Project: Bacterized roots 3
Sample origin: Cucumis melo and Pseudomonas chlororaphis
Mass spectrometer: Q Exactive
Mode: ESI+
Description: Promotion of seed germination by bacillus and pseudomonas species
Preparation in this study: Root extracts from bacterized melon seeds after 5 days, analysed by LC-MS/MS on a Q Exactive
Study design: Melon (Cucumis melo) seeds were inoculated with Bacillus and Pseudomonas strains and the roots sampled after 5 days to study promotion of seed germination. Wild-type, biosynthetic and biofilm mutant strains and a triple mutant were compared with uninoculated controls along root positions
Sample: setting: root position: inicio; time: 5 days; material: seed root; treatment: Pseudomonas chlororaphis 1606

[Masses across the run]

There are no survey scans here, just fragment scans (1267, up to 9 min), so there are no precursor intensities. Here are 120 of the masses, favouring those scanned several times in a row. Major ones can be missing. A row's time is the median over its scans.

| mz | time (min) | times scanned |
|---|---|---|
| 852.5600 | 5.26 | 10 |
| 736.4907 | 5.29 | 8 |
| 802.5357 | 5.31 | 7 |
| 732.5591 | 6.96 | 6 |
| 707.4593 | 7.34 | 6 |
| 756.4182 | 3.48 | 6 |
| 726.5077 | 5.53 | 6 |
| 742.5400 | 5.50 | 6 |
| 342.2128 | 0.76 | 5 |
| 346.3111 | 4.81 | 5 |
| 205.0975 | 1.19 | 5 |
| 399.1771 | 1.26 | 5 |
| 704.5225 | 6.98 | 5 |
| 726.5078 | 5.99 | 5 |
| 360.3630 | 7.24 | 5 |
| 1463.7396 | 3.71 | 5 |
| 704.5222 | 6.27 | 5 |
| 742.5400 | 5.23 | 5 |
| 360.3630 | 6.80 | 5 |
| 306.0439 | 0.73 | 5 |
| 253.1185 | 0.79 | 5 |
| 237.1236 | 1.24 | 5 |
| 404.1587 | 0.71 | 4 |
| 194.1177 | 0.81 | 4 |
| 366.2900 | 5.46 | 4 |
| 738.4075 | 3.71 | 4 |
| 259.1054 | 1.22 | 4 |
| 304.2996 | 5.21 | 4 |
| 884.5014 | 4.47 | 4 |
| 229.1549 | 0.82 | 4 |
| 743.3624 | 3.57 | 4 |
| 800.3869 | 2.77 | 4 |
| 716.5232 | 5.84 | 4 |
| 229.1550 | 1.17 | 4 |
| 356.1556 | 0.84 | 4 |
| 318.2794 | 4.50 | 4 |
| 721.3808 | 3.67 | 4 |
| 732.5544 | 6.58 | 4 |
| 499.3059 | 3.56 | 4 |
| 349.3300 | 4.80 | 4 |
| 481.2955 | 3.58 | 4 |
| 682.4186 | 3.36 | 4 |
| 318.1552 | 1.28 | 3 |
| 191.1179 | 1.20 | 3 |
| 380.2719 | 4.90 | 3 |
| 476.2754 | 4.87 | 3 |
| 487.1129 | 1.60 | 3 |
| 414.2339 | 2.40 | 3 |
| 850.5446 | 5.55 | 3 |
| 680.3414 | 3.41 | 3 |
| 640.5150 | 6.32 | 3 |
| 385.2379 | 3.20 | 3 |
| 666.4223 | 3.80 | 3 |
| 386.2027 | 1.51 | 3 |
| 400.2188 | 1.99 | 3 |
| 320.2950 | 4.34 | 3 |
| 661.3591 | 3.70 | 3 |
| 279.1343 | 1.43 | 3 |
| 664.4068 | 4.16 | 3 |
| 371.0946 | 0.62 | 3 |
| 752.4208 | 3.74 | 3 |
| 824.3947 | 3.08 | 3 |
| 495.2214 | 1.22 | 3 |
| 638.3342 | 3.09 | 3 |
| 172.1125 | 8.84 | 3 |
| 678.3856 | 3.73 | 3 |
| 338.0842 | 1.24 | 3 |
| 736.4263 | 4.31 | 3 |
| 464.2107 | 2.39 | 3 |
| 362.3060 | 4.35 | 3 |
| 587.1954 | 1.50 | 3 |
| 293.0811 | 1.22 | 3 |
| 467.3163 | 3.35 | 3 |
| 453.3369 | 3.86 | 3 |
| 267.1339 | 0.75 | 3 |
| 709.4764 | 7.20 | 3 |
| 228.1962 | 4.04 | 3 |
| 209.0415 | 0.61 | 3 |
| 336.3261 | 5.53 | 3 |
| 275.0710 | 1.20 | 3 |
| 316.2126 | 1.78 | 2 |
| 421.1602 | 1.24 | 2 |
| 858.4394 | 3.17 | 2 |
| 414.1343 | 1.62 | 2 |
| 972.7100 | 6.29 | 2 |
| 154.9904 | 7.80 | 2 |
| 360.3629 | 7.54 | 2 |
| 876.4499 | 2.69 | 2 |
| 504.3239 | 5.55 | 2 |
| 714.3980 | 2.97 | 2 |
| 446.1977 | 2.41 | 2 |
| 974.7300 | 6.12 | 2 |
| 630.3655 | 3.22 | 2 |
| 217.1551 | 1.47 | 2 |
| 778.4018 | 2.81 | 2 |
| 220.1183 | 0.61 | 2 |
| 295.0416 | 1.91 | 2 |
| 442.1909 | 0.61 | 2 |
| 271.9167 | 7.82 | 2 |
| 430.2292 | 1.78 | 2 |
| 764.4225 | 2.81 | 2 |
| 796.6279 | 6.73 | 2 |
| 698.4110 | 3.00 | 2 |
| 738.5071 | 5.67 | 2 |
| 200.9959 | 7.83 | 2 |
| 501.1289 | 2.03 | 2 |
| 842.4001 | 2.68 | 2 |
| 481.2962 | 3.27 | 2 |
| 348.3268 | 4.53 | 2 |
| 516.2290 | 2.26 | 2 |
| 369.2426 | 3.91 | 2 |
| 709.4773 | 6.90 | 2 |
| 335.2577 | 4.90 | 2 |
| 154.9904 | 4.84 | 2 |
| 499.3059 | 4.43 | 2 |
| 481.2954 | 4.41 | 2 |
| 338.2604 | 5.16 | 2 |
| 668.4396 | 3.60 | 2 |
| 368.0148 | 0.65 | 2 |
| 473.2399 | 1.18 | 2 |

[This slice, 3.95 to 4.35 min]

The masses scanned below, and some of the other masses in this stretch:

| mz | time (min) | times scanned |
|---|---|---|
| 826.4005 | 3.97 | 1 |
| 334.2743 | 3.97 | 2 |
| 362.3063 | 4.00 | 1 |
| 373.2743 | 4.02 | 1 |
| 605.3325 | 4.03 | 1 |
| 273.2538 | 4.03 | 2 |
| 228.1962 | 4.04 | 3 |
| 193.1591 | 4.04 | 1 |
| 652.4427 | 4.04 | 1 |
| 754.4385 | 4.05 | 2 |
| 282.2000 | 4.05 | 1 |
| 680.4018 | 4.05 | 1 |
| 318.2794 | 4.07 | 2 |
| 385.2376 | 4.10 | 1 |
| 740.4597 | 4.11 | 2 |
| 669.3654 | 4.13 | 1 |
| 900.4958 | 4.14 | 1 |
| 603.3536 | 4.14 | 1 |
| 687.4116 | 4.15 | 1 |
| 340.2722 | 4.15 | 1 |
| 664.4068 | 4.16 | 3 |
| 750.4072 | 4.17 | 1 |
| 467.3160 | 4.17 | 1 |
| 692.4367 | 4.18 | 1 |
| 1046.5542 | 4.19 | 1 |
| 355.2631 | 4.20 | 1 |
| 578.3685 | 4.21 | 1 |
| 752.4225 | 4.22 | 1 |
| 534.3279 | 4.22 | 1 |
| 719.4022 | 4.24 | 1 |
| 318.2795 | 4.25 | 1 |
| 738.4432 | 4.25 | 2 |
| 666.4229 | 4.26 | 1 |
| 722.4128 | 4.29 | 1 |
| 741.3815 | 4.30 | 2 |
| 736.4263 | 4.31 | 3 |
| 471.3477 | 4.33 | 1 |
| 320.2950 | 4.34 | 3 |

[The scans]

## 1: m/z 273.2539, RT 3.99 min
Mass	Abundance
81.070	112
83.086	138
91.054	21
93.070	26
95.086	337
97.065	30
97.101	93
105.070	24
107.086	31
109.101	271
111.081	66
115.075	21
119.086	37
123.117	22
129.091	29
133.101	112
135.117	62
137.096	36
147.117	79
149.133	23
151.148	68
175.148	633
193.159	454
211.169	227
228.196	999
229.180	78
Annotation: Ranked ion formulas (unconfirmed): C15H33N2O2+, score 0.11. Mass differences fit C2H7N to 228.196. Low-mass fragments fit 109.101 C8H13+, 97.101 C7H13+, 95.086 C7H11+, 83.086 C6H11+, 81.070 C6H9+.

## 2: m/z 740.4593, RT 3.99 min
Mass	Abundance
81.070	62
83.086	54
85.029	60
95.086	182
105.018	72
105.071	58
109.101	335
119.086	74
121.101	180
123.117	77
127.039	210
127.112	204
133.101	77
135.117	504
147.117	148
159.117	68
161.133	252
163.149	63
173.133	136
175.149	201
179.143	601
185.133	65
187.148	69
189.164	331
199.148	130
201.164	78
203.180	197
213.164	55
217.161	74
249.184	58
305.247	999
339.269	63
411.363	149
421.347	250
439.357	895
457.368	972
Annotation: Peaks explained: 457.368 C30H49O3+, 439.357 C30H47O2+, 305.247 C20H33O2+. Ion C39H66NO12+, likely [M+NH4]+ of C39H62O12; structure open. (p = 0.97)

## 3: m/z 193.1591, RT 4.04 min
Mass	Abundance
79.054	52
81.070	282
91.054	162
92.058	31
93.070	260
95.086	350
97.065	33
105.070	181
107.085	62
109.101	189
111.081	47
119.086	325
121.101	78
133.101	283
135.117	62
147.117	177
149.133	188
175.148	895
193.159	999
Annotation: Fragments: 175.148 C13H19+, 119.086 C9H11+, 95.086 C7H11+. Composition C13H21O+; not identified further. May be an in-source fragment. (p = 1.00)

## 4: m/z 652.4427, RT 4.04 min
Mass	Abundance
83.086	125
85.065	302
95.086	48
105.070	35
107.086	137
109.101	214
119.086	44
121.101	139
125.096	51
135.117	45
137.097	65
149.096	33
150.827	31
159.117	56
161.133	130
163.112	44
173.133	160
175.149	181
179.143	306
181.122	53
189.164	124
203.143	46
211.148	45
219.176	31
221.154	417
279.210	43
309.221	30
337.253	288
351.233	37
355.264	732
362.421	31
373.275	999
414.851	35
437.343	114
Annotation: Fragments: 373.275 C24H37O3+, 355.264 C24H35O2+, 337.253 C24H33O+, 221.154 C14H21O2+, 179.143 C12H19O+, 85.065 C5H9O+. Ion C36H62NO9+, likely [M+NH4]+ of C36H58O9; structure open. (p = 0.93).
Chance of each structure for C36H58O9 [M+NH4]+:
C=C(C)C=CCC(C)(O)C1CCC2(C)C1C(OC1OC(CO)C(O)C(O)C1O)CC1C(C)(CCC(=O)O)C(C(=C)C)CCC12C (11%)
none of these (89%)

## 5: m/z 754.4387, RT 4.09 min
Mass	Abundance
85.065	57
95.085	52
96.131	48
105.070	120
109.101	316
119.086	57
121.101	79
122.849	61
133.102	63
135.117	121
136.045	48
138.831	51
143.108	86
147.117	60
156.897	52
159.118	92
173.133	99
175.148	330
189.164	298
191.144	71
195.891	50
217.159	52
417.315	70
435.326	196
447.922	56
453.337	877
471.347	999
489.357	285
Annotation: Fragments: 471.347 C30H47O4+, 453.337 C30H45O3+, 175.148 C13H19+, 109.101 C8H13+. Tentative composition C39H64NO13+. (p = 0.50)

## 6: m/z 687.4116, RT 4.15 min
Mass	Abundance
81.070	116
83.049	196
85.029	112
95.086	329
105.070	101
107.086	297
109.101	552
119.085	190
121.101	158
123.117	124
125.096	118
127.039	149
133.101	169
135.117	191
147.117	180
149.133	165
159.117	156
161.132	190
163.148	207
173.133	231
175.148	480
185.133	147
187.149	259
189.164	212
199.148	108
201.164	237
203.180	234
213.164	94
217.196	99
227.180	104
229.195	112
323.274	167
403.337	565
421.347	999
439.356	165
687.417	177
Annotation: Comes out with scan 2, and the two masses fit one molecule, C39H62O12, as [M+NH4]+ there and [M+H-2H2O]+ here. The ion is then C39H59O10+.

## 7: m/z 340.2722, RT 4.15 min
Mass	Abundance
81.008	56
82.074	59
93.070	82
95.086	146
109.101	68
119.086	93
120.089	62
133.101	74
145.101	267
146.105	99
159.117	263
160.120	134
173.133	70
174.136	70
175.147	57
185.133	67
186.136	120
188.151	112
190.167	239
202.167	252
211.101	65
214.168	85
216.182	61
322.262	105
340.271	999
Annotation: Mass differences fit H2O to 322.262. Low-mass fragments fit 159.117 C12H15+, 145.101 C11H13+, 119.086 C9H11+, 95.086 C7H11+, 93.070 C7H9+.

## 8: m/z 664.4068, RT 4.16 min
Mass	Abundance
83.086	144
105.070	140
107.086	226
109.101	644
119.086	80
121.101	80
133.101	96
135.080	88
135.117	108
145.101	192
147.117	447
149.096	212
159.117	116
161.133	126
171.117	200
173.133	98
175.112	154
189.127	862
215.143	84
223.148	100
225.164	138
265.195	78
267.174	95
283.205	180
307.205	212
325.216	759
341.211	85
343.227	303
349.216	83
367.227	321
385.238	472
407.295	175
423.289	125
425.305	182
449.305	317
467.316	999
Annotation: Assigned ions: 467.316 C30H43O4+, 325.216 C22H29O2+, 189.127 C13H17O+. Ion C36H58NO10+, likely [M+NH4]+ of C36H54O10; structure open. (p = 0.89). Class: Steroids and steroid derivatives.
Chance of each structure for C36H54O10 [M+NH4]+:
CC(C)=CC1CC(C)(O)C2C(CC3(C)C4CC=C5C(CC(OC6OC(CO)C(O)C(O)C6O)C(=O)C5(C)C)C4(C)C(=O)CC23C)O1 (in silico) (12%)
none of these (88%)

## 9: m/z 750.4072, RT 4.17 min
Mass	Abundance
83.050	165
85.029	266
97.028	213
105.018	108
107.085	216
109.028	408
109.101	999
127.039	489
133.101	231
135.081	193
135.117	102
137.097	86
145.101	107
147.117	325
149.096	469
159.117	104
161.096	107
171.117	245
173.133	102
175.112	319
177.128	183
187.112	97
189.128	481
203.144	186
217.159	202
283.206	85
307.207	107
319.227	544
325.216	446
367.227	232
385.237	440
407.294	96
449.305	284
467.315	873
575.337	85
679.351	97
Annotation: Assigned product ions: 467.315 C30H43O4+, 319.227 C20H31O3+, 109.101 C8H13+. Ion C39H60NO13+, likely [M+NH4]+ of C39H56O13; structure open. (p = 0.98). Class: Steroids and steroid derivatives.
Chance of each structure for C39H56O13 [M+NH4]+:
CC(C)=CC1CC(C)(O)C2C(CC3(C)C4CC=C5C(CC(OC6OC(COC(=O)CC(=O)O)C(O)C(O)C6O)C(=O)C5(C)C)C4(C)C(=O)CC23C)O1 (in silico) (19%)
none of these (81%)

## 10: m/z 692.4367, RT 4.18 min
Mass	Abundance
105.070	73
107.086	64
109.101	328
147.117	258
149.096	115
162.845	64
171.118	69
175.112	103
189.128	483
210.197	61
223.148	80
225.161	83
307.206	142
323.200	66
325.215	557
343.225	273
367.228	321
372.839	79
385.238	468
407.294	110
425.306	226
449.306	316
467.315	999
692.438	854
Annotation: Ion C38H62NO10+, likely [M+NH4]+ of C38H58O10; structure open. (p = 0.92)

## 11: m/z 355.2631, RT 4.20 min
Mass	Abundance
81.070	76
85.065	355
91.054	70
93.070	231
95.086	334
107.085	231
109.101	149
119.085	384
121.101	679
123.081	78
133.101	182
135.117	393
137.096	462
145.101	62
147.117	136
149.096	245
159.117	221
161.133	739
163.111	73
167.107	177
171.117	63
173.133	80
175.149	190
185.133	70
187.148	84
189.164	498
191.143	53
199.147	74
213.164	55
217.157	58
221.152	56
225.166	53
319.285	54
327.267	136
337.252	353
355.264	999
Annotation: Assigned ions: 189.164 C14H21+, 161.133 C12H17+, 137.096 C9H13O+, 121.101 C9H13+. Composition C24H35O2+; not identified further. (p = 1.00) Class: Steroids and steroid derivatives.

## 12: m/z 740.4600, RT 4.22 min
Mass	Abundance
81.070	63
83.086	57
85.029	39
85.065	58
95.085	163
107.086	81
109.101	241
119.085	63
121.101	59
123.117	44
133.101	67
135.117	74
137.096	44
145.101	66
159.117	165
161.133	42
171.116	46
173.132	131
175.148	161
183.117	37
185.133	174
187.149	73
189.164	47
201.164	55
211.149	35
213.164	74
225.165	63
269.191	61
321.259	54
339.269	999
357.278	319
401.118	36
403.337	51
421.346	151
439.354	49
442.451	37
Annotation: Tentative composition C39H66NO12+. (p = 0.55)

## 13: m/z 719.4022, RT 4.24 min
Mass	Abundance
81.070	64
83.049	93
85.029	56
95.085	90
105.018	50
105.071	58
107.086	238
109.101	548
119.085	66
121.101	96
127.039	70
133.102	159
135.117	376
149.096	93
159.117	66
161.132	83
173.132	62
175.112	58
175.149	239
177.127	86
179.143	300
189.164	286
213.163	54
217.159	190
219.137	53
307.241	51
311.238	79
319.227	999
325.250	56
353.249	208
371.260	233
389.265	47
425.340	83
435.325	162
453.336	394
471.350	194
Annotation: Tentative composition C39H59O12+. Another ion of the same compound would help confirm this. (p = 0.86)

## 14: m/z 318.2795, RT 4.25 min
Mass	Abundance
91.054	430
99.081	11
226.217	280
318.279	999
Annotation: Assigned ions: 226.217 C14H28NO+, 91.054 C7H7+. Ion C21H36NO+, likely [M]+ of C21H36NO; structure open. (p = 0.87). Class: Benzene and substituted derivatives.
Chance of each structure for C21H36NO [M]+:
CCCCCCC(=O)CCCCC[N+](C)(C)Cc1ccccc1 (in silico) (18%)
none of these (82%)

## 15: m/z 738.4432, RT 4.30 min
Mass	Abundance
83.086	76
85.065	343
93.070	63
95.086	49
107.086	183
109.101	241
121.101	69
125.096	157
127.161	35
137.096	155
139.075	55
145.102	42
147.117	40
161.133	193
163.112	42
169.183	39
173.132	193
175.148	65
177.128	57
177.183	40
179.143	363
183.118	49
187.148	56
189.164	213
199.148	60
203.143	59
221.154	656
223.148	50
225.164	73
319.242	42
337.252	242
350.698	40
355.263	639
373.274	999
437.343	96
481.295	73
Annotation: Ranked ion formulas (unconfirmed): C39H64NO12+, score 0.64. If C39H64NO12+: fragment formulas: 373.274 C24H37O3+, 355.263 C24H35O2+, 221.154 C14H21O2+, 179.143 C12H19O+.

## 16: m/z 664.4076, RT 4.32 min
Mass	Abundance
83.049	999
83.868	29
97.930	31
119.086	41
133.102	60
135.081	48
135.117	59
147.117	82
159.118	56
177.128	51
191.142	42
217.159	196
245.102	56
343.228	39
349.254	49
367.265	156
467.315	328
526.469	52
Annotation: Assigned ions: 467.315 C30H43O4+, 217.159 C15H21O+, 147.117 C11H15+, 83.049 C5H7O+. Tentative composition C36H58NO10+. (p = 0.70)

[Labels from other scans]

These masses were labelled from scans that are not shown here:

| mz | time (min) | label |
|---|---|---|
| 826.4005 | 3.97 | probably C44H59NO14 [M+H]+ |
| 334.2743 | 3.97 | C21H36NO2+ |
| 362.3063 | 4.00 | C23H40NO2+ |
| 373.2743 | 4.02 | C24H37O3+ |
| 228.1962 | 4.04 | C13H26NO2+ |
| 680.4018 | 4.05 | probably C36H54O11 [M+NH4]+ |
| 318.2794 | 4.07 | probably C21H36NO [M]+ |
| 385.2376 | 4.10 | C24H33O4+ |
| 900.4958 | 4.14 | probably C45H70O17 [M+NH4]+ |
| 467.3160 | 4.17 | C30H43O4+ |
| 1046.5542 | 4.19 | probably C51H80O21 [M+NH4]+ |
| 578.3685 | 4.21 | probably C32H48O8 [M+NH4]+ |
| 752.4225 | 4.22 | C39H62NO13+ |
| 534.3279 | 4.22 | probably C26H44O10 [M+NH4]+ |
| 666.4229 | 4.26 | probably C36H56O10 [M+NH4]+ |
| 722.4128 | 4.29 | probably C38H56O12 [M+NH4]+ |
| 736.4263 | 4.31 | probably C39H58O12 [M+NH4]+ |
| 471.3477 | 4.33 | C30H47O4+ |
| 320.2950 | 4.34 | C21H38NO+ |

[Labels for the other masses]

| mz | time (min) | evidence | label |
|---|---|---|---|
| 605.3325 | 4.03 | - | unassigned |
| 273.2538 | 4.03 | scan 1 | unassigned |
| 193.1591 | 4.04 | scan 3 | C13H21O+ |
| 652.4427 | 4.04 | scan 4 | probably C36H58O9 [M+NH4]+ |
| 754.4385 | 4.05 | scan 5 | tentatively C39H64NO13+ |
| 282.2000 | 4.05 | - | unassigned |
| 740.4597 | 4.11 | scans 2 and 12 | probably C39H62O12 [M+NH4]+ |
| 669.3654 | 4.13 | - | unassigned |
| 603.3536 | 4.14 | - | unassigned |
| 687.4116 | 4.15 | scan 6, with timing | probably [M+H-2H2O]+ of the molecule that gives 740.4597 (C39H62O12) |
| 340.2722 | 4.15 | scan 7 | unassigned |
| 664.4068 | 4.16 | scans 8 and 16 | probably C36H54O10 [M+NH4]+ |
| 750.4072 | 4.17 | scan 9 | probably C39H56O13 [M+NH4]+ |
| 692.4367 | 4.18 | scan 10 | probably C38H58O10 [M+NH4]+ |
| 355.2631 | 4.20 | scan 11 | C24H35O2+ |
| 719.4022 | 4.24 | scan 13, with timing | probably [M+H]+ of the molecule that gives 736.4263 (C39H58O12) |
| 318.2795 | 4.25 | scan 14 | probably C21H36NO [M]+ |
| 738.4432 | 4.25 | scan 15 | unassigned |
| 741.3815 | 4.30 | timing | probably [M+Na]+ of the molecule that gives 736.4263 (C39H58O12) |

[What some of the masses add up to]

- At 4.11 min, 2 masses probably come from one molecule, C39H62O12: 740.4597 [M+NH4]+ and 687.4116 [M+H-2H2O]+.
- At 4.31 min, 3 masses probably come from one molecule, C39H58O12: 736.4263 [M+NH4]+, 719.4022 [M+H]+ and 741.3815 [M+Na]+.